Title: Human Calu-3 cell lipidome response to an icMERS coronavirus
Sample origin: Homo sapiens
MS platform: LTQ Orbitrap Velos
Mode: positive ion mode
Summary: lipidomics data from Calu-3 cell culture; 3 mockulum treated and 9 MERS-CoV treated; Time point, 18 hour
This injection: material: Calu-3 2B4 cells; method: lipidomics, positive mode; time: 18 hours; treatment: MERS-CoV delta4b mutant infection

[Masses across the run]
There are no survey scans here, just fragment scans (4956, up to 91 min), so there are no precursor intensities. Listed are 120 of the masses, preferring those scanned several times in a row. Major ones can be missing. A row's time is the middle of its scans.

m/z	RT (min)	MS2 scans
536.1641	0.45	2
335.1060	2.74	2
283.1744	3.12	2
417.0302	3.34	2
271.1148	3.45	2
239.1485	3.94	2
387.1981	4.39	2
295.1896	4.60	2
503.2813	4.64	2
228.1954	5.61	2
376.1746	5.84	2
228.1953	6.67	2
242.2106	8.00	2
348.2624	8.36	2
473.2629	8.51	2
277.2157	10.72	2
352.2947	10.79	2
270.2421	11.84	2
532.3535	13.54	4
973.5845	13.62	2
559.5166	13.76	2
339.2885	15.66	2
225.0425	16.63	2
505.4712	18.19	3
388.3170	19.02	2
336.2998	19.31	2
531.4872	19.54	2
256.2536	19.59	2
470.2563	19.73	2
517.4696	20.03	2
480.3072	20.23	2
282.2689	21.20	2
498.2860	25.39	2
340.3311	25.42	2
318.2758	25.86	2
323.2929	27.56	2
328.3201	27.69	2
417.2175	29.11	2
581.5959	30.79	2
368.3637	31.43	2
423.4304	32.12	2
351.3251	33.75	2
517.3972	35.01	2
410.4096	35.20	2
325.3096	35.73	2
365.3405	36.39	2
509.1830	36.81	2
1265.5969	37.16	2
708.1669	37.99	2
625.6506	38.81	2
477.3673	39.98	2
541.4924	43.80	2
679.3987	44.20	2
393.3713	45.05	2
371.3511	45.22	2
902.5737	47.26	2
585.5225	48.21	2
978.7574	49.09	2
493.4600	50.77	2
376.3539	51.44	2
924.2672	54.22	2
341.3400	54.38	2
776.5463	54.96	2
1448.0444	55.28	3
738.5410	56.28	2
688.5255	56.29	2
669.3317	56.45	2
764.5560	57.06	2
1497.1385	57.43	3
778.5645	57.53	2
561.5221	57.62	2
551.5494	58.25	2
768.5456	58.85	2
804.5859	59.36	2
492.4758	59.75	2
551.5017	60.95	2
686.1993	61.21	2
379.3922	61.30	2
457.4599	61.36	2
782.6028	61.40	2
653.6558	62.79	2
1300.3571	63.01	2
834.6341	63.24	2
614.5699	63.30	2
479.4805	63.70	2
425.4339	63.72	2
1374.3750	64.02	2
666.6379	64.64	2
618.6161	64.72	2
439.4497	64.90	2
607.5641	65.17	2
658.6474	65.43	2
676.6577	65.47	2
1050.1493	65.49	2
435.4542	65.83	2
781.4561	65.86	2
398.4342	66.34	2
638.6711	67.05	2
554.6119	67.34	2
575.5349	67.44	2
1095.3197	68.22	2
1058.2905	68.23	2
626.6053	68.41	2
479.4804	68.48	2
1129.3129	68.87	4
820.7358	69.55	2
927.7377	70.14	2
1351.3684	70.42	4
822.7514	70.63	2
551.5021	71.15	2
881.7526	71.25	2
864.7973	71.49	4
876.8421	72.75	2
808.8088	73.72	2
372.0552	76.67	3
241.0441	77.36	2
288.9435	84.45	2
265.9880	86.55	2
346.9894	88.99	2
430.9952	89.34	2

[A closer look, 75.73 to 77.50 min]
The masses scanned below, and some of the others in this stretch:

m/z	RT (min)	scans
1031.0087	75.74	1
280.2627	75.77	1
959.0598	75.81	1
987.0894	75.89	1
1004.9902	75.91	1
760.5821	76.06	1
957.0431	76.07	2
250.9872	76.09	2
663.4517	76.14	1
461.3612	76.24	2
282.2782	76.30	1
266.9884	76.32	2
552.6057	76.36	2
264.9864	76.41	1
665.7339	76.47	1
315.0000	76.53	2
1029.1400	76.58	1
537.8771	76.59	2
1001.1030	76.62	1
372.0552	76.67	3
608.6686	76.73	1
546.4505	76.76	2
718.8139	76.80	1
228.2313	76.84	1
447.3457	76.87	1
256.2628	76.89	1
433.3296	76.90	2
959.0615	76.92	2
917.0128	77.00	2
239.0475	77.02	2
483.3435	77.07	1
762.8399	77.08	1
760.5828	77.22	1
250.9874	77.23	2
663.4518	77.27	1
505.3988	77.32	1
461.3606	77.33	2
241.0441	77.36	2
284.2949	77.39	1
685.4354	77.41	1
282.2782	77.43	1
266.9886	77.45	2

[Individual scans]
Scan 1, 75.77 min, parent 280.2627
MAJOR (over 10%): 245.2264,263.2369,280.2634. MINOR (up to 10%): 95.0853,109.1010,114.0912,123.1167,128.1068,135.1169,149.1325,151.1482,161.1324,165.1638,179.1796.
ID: Composition C18H34NO+; not identified further. Estimated probability 1.00.
Peak formulas, by exact mass:
  95.0853 C7H11+
  109.1010 C8H13+
  114.0912 C6H12NO+
  123.1167 C9H15+
  128.1068 C7H14NO+
  135.1169 C10H15+
  149.1325 C11H17+
  151.1482 C11H19+
  165.1638 C12H21+
  179.1796 C13H23+
  245.2264 C18H29+ (loss of H2O + NH3)
  263.2369 C18H31O+ (loss of NH3)
  280.2634 C18H34NO+ (precursor)

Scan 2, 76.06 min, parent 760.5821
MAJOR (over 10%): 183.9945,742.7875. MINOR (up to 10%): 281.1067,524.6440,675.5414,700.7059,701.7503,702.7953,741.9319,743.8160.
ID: Probably PC 34:1, C42H82NO8P, as [M+H]+. A better scan would help confirm this. Estimated probability 0.71.

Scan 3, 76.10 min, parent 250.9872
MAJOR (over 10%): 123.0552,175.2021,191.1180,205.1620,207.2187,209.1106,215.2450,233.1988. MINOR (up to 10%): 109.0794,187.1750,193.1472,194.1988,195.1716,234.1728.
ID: Reads as inorganic or metal-containing ion. A better scan would help confirm this. Estimated probability 0.78.

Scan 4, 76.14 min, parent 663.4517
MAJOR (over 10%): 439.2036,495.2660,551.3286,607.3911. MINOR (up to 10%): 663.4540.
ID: Tentatively Tris(2,4-di-tert-butylphenyl)phosphate, CC(C)(C)c1ccc(OP(=O)(Oc2ccc(C(C)(C)C)cc2C(C)(C)C)Oc2ccc(C(C)(C)C)cc2C(C)(C)C)c(C(C)(C)C)c1 (C42H63O4P, [M+H]+). Estimated probability 0.54. Likely class: Organic phosphoric acids and derivatives.
Structure candidates for C42H63O4P [M+H]+, most likely first:
  Tris(2,4-di-tert-butylphenyl)phosphate, CC(C)(C)c1ccc(OP(=O)(Oc2ccc(C(C)(C)C)cc2C(C)(C)C)Oc2ccc(C(C)(C)C)cc2C(C)(C)C)c(C(C)(C)C)c1: 54%
  tris(3,5-ditert-butylphenyl) phosphate, CC(C)(C)c1cc(OP(=O)(Oc2cc(C(C)(C)C)cc(C(C)(C)C)c2)Oc2cc(C(C)(C)C)cc(C(C)(C)C)c2)cc(C(C)(C)C)c1: 4%
  other: 42%
Peak formulas, by exact mass:
  439.2036 C26H32O4P+
  495.2660 C30H40O4P+
  551.3286 C34H48O4P+
  607.3911 C38H56O4P+ (loss of C4H8)
  663.4540 C42H64O4P+ (precursor)

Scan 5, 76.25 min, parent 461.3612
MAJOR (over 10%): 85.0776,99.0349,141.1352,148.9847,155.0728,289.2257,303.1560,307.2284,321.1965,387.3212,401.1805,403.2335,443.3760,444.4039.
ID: Ion formula probably C29H49O4+. A better scan would help confirm this. Much of the strong signal is not assigned to this ion.

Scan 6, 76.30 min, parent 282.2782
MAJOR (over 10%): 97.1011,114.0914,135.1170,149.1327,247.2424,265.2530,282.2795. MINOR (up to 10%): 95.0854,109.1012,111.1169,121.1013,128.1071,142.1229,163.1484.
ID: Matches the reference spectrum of FA 18:1 amide: C18H35NO, ion [M+H]+. Compound class: fatty acid amide.
Peak formulas, by exact mass:
  95.0854 C7H11+
  97.1011 C7H13+
  109.1012 C8H13+
  111.1169 C8H15+
  114.0914 C6H12NO+
  121.1013 C9H13+
  128.1071 C7H14NO+
  135.1170 C10H15+
  142.1229 C8H16NO+
  149.1327 C11H17+
  247.2424 C18H31+ (loss of H2O + NH3)
  265.2530 C18H33O+ (loss of NH3)
  282.2795 C18H36NO+ (precursor)

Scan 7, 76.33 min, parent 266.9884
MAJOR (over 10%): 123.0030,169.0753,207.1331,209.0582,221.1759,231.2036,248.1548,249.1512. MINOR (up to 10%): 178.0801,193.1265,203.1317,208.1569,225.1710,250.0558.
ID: Reads as inorganic or metal-containing ion. A better scan would help confirm this. Estimated probability 0.78.

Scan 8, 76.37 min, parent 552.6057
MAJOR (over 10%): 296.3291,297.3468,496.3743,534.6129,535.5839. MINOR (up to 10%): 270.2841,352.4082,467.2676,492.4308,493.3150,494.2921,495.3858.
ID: Ion formula probably C37H78NO+.

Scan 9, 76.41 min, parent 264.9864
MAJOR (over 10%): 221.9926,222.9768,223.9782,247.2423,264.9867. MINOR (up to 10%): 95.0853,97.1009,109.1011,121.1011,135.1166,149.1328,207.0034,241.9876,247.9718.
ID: Losses from the precursor: C2H2O to 222.9768. No confident formula. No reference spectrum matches.

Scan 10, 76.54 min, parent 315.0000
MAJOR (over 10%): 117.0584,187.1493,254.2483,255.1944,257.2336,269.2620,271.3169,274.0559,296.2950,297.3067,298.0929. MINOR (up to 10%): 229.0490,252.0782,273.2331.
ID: Reads as inorganic or metal-containing ion. A better scan would help confirm this. Estimated probability 0.78.

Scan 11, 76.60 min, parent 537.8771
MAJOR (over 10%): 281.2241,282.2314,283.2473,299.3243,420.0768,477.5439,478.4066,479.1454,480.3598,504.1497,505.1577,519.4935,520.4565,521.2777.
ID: Reads as inorganic or metal-containing ion. A better scan would help confirm this. Estimated probability 0.78.

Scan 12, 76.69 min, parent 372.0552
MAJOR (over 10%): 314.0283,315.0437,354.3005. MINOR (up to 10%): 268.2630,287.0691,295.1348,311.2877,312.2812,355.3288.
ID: Reads as inorganic or metal-containing ion. A better scan would help confirm this. Estimated probability 0.78.

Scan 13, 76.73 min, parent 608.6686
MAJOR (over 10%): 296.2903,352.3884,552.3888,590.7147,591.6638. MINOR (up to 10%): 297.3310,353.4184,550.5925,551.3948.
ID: Reads as inorganic or metal-containing ion. Estimated probability 0.80.

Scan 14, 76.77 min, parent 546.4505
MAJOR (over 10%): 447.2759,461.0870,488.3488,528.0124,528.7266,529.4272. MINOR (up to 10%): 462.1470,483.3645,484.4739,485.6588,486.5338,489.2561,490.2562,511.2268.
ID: Ion formula probably C34H60NO4+.

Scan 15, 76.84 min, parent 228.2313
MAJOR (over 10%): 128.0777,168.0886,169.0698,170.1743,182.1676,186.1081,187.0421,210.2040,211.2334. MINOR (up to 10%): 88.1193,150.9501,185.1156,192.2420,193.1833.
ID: Ion formula probably C14H30NO+. Much of the strong signal is not assigned to this ion.

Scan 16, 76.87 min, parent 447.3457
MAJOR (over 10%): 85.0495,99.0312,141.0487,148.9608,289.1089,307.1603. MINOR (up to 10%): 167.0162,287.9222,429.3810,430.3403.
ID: Ion formula probably C28H47O4+. A better scan would help confirm this. Much of the strong signal is not assigned to this ion.

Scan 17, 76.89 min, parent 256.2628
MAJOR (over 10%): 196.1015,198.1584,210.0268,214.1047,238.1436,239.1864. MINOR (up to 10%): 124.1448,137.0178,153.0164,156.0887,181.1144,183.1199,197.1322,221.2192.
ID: Ion formula probably C16H34NO+. A better scan would help confirm this. Much of the strong signal is not assigned to this ion.

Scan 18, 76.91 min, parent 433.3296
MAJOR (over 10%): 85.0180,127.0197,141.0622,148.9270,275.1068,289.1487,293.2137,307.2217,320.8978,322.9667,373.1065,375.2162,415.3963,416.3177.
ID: Ion formula probably C27H45O4+. A better scan would help confirm this. Much of the strong signal is not assigned to this ion.

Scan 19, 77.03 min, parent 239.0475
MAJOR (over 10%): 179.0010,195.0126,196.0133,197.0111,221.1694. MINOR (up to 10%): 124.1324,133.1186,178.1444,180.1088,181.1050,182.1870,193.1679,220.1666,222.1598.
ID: Reads as inorganic or metal-containing ion. A better scan would help confirm this. Estimated probability 0.78.

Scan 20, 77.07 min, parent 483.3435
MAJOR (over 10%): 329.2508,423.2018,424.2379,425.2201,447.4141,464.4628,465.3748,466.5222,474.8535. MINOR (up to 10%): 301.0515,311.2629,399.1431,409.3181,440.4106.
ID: Ion formula probably C29H48NaO4+. This ion alone may not settle the call.

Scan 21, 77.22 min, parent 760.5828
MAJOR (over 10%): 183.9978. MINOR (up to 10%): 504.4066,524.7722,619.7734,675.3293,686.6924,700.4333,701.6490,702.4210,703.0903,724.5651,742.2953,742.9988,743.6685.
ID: Composition C42H83NO8P+; not identified further. A better scan would help confirm this. Much of the strong signal is not assigned to this ion.

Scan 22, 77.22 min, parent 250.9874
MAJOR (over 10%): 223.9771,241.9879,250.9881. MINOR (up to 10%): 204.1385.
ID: Reads as inorganic or metal-containing ion. Estimated probability 0.80.

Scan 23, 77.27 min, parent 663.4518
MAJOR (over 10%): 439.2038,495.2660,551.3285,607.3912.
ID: Tentatively Tris(2,4-di-tert-butylphenyl)phosphate, CC(C)(C)c1ccc(OP(=O)(Oc2ccc(C(C)(C)C)cc2C(C)(C)C)Oc2ccc(C(C)(C)C)cc2C(C)(C)C)c(C(C)(C)C)c1 (C42H63O4P, [M+H]+). Estimated probability 0.54.
Structure candidates for C42H63O4P [M+H]+, most likely first:
  Tris(2,4-di-tert-butylphenyl)phosphate, CC(C)(C)c1ccc(OP(=O)(Oc2ccc(C(C)(C)C)cc2C(C)(C)C)Oc2ccc(C(C)(C)C)cc2C(C)(C)C)c(C(C)(C)C)c1: 54%
  tris(3,5-ditert-butylphenyl) phosphate, CC(C)(C)c1cc(OP(=O)(Oc2cc(C(C)(C)C)cc(C(C)(C)C)c2)Oc2cc(C(C)(C)C)cc(C(C)(C)C)c2)cc(C(C)(C)C)c1: 4%
  other: 42%
Peak formulas, by exact mass:
  439.2038 C26H32O4P+
  495.2660 C30H40O4P+
  551.3285 C34H48O4P+
  607.3912 C38H56O4P+ (loss of C4H8)

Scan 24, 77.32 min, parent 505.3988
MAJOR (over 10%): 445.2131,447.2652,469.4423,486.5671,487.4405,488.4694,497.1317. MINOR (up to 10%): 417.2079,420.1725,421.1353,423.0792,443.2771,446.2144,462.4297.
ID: Ion formula probably C30H53N2O4+. A better scan would help confirm this. Much of the strong signal is not assigned to this ion.

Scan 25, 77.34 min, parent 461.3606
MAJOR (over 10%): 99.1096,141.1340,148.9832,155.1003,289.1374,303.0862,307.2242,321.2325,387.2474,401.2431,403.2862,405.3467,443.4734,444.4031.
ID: Composition C29H49O4+; not identified further. A better scan would help confirm this. Much of the strong signal is not assigned to this ion.

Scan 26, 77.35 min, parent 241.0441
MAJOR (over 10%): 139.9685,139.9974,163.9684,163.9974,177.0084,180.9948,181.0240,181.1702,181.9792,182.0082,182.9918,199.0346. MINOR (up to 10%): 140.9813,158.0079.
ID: Reads as inorganic or metal-containing ion. A better scan would help confirm this. Estimated probability 0.78.

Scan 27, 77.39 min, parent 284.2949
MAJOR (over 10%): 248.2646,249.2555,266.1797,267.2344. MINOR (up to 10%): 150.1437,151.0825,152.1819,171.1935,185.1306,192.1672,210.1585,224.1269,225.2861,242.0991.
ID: Ion formula probably C18H38NO+. A better scan would help confirm this. Much of the strong signal is not assigned to this ion.

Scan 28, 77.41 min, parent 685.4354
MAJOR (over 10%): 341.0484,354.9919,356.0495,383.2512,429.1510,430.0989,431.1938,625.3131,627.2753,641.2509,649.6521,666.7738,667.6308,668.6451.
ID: Ion formula probably C42H63NaO4P+. This ion alone may not settle the call.

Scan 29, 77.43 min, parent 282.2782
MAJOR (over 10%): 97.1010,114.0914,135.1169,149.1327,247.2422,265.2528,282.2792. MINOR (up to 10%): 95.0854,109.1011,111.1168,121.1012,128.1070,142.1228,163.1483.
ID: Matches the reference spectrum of FA 18:1 amide: C18H35NO, ion [M+H]+. Class: fatty acid amide.
Peak formulas, by exact mass:
  95.0854 C7H11+
  97.1010 C7H13+
  109.1011 C8H13+
  111.1168 C8H15+
  114.0914 C6H12NO+
  121.1012 C9H13+
  128.1070 C7H14NO+
  135.1169 C10H15+
  142.1228 C8H16NO+
  149.1327 C11H17+
  247.2422 C18H31+ (loss of H2O + NH3)
  265.2528 C18H33O+ (loss of NH3)
  282.2792 C18H36NO+ (precursor)

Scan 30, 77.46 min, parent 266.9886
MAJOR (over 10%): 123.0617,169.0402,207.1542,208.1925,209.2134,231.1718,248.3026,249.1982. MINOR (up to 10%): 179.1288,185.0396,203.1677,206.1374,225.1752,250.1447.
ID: Reads as inorganic or metal-containing ion. A better scan would help confirm this. Estimated probability 0.78.

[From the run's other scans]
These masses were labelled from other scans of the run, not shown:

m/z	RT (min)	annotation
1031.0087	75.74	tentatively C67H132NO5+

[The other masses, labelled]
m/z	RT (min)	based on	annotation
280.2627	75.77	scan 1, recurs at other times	C18H34NO+ (perhaps background, or a peak's tail)
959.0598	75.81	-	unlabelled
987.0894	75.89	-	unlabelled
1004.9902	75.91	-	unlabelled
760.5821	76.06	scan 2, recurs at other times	likely PC 34:1, C42H82NO8P [M+H]+ (perhaps background, or a peak's tail)
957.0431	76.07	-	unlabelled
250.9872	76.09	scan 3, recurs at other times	probably an inorganic or metal-containing ion (perhaps background, or a peak's tail)
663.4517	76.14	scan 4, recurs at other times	tentatively Tris(2,4-di-tert-butylphenyl)phosphate, C42H63O4P [M+H]+, usually a lab contaminant (perhaps background, or a peak's tail)
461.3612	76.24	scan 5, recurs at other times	tentatively C29H49O4+ (the spectrum may be mixed) (perhaps background, or a peak's tail)
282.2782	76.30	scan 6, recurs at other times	putatively FA 18:1 amide, C18H35NO [M+H]+, usually a lab contaminant (perhaps background, or a peak's tail)
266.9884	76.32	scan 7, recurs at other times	probably an inorganic or metal-containing ion (perhaps background, or a peak's tail)
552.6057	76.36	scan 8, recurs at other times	tentatively C37H78NO+ (perhaps background, or a peak's tail)
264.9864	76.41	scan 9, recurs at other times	unlabelled (perhaps background, or a peak's tail)
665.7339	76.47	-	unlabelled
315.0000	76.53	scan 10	probably an inorganic or metal-containing ion
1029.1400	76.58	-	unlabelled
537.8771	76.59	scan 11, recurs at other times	probably an inorganic or metal-containing ion (perhaps background, or a peak's tail)
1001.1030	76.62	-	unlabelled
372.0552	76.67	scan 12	probably an inorganic or metal-containing ion
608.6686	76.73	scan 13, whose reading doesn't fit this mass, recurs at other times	unlabelled (perhaps background, or a peak's tail)
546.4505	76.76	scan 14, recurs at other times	tentatively C34H60NO4+ (perhaps background, or a peak's tail)
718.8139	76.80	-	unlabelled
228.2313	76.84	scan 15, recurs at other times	tentatively C14H30NO+ (the spectrum may be mixed) (perhaps background, or a peak's tail)
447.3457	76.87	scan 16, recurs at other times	tentatively C28H47O4+ (the spectrum may be mixed) (perhaps background, or a peak's tail)
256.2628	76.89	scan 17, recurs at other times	tentatively C16H34NO+ (the spectrum may be mixed) (perhaps background, or a peak's tail)
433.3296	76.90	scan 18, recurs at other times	tentatively C27H45O4+ (the spectrum may be mixed) (perhaps background, or a peak's tail)
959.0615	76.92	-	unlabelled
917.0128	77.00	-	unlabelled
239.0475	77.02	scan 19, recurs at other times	probably an inorganic or metal-containing ion (perhaps background, or a peak's tail)
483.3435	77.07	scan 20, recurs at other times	tentatively C29H48NaO4+ (perhaps background, or a peak's tail)
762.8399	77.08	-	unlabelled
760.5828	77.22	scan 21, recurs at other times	probably C42H83NO8P+ (the spectrum may be mixed) (perhaps background, or a peak's tail)
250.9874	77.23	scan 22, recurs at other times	probably an inorganic or metal-containing ion (perhaps background, or a peak's tail)
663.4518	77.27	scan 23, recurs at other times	tentatively Tris(2,4-di-tert-butylphenyl)phosphate, C42H63O4P [M+H]+, usually a lab contaminant (perhaps background, or a peak's tail)
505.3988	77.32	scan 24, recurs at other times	tentatively C30H53N2O4+ (the spectrum may be mixed) (perhaps background, or a peak's tail)
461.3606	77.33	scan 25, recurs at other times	probably C29H49O4+ (the spectrum may be mixed) (perhaps background, or a peak's tail)
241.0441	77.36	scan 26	probably an inorganic or metal-containing ion
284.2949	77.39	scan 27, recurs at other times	tentatively C18H38NO+ (the spectrum may be mixed) (perhaps background, or a peak's tail)
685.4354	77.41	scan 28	tentatively C42H63NaO4P+
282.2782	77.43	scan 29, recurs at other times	putatively FA 18:1 amide, C18H35NO [M+H]+, usually a lab contaminant (perhaps background, or a peak's tail)
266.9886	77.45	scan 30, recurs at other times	probably an inorganic or metal-containing ion (perhaps background, or a peak's tail)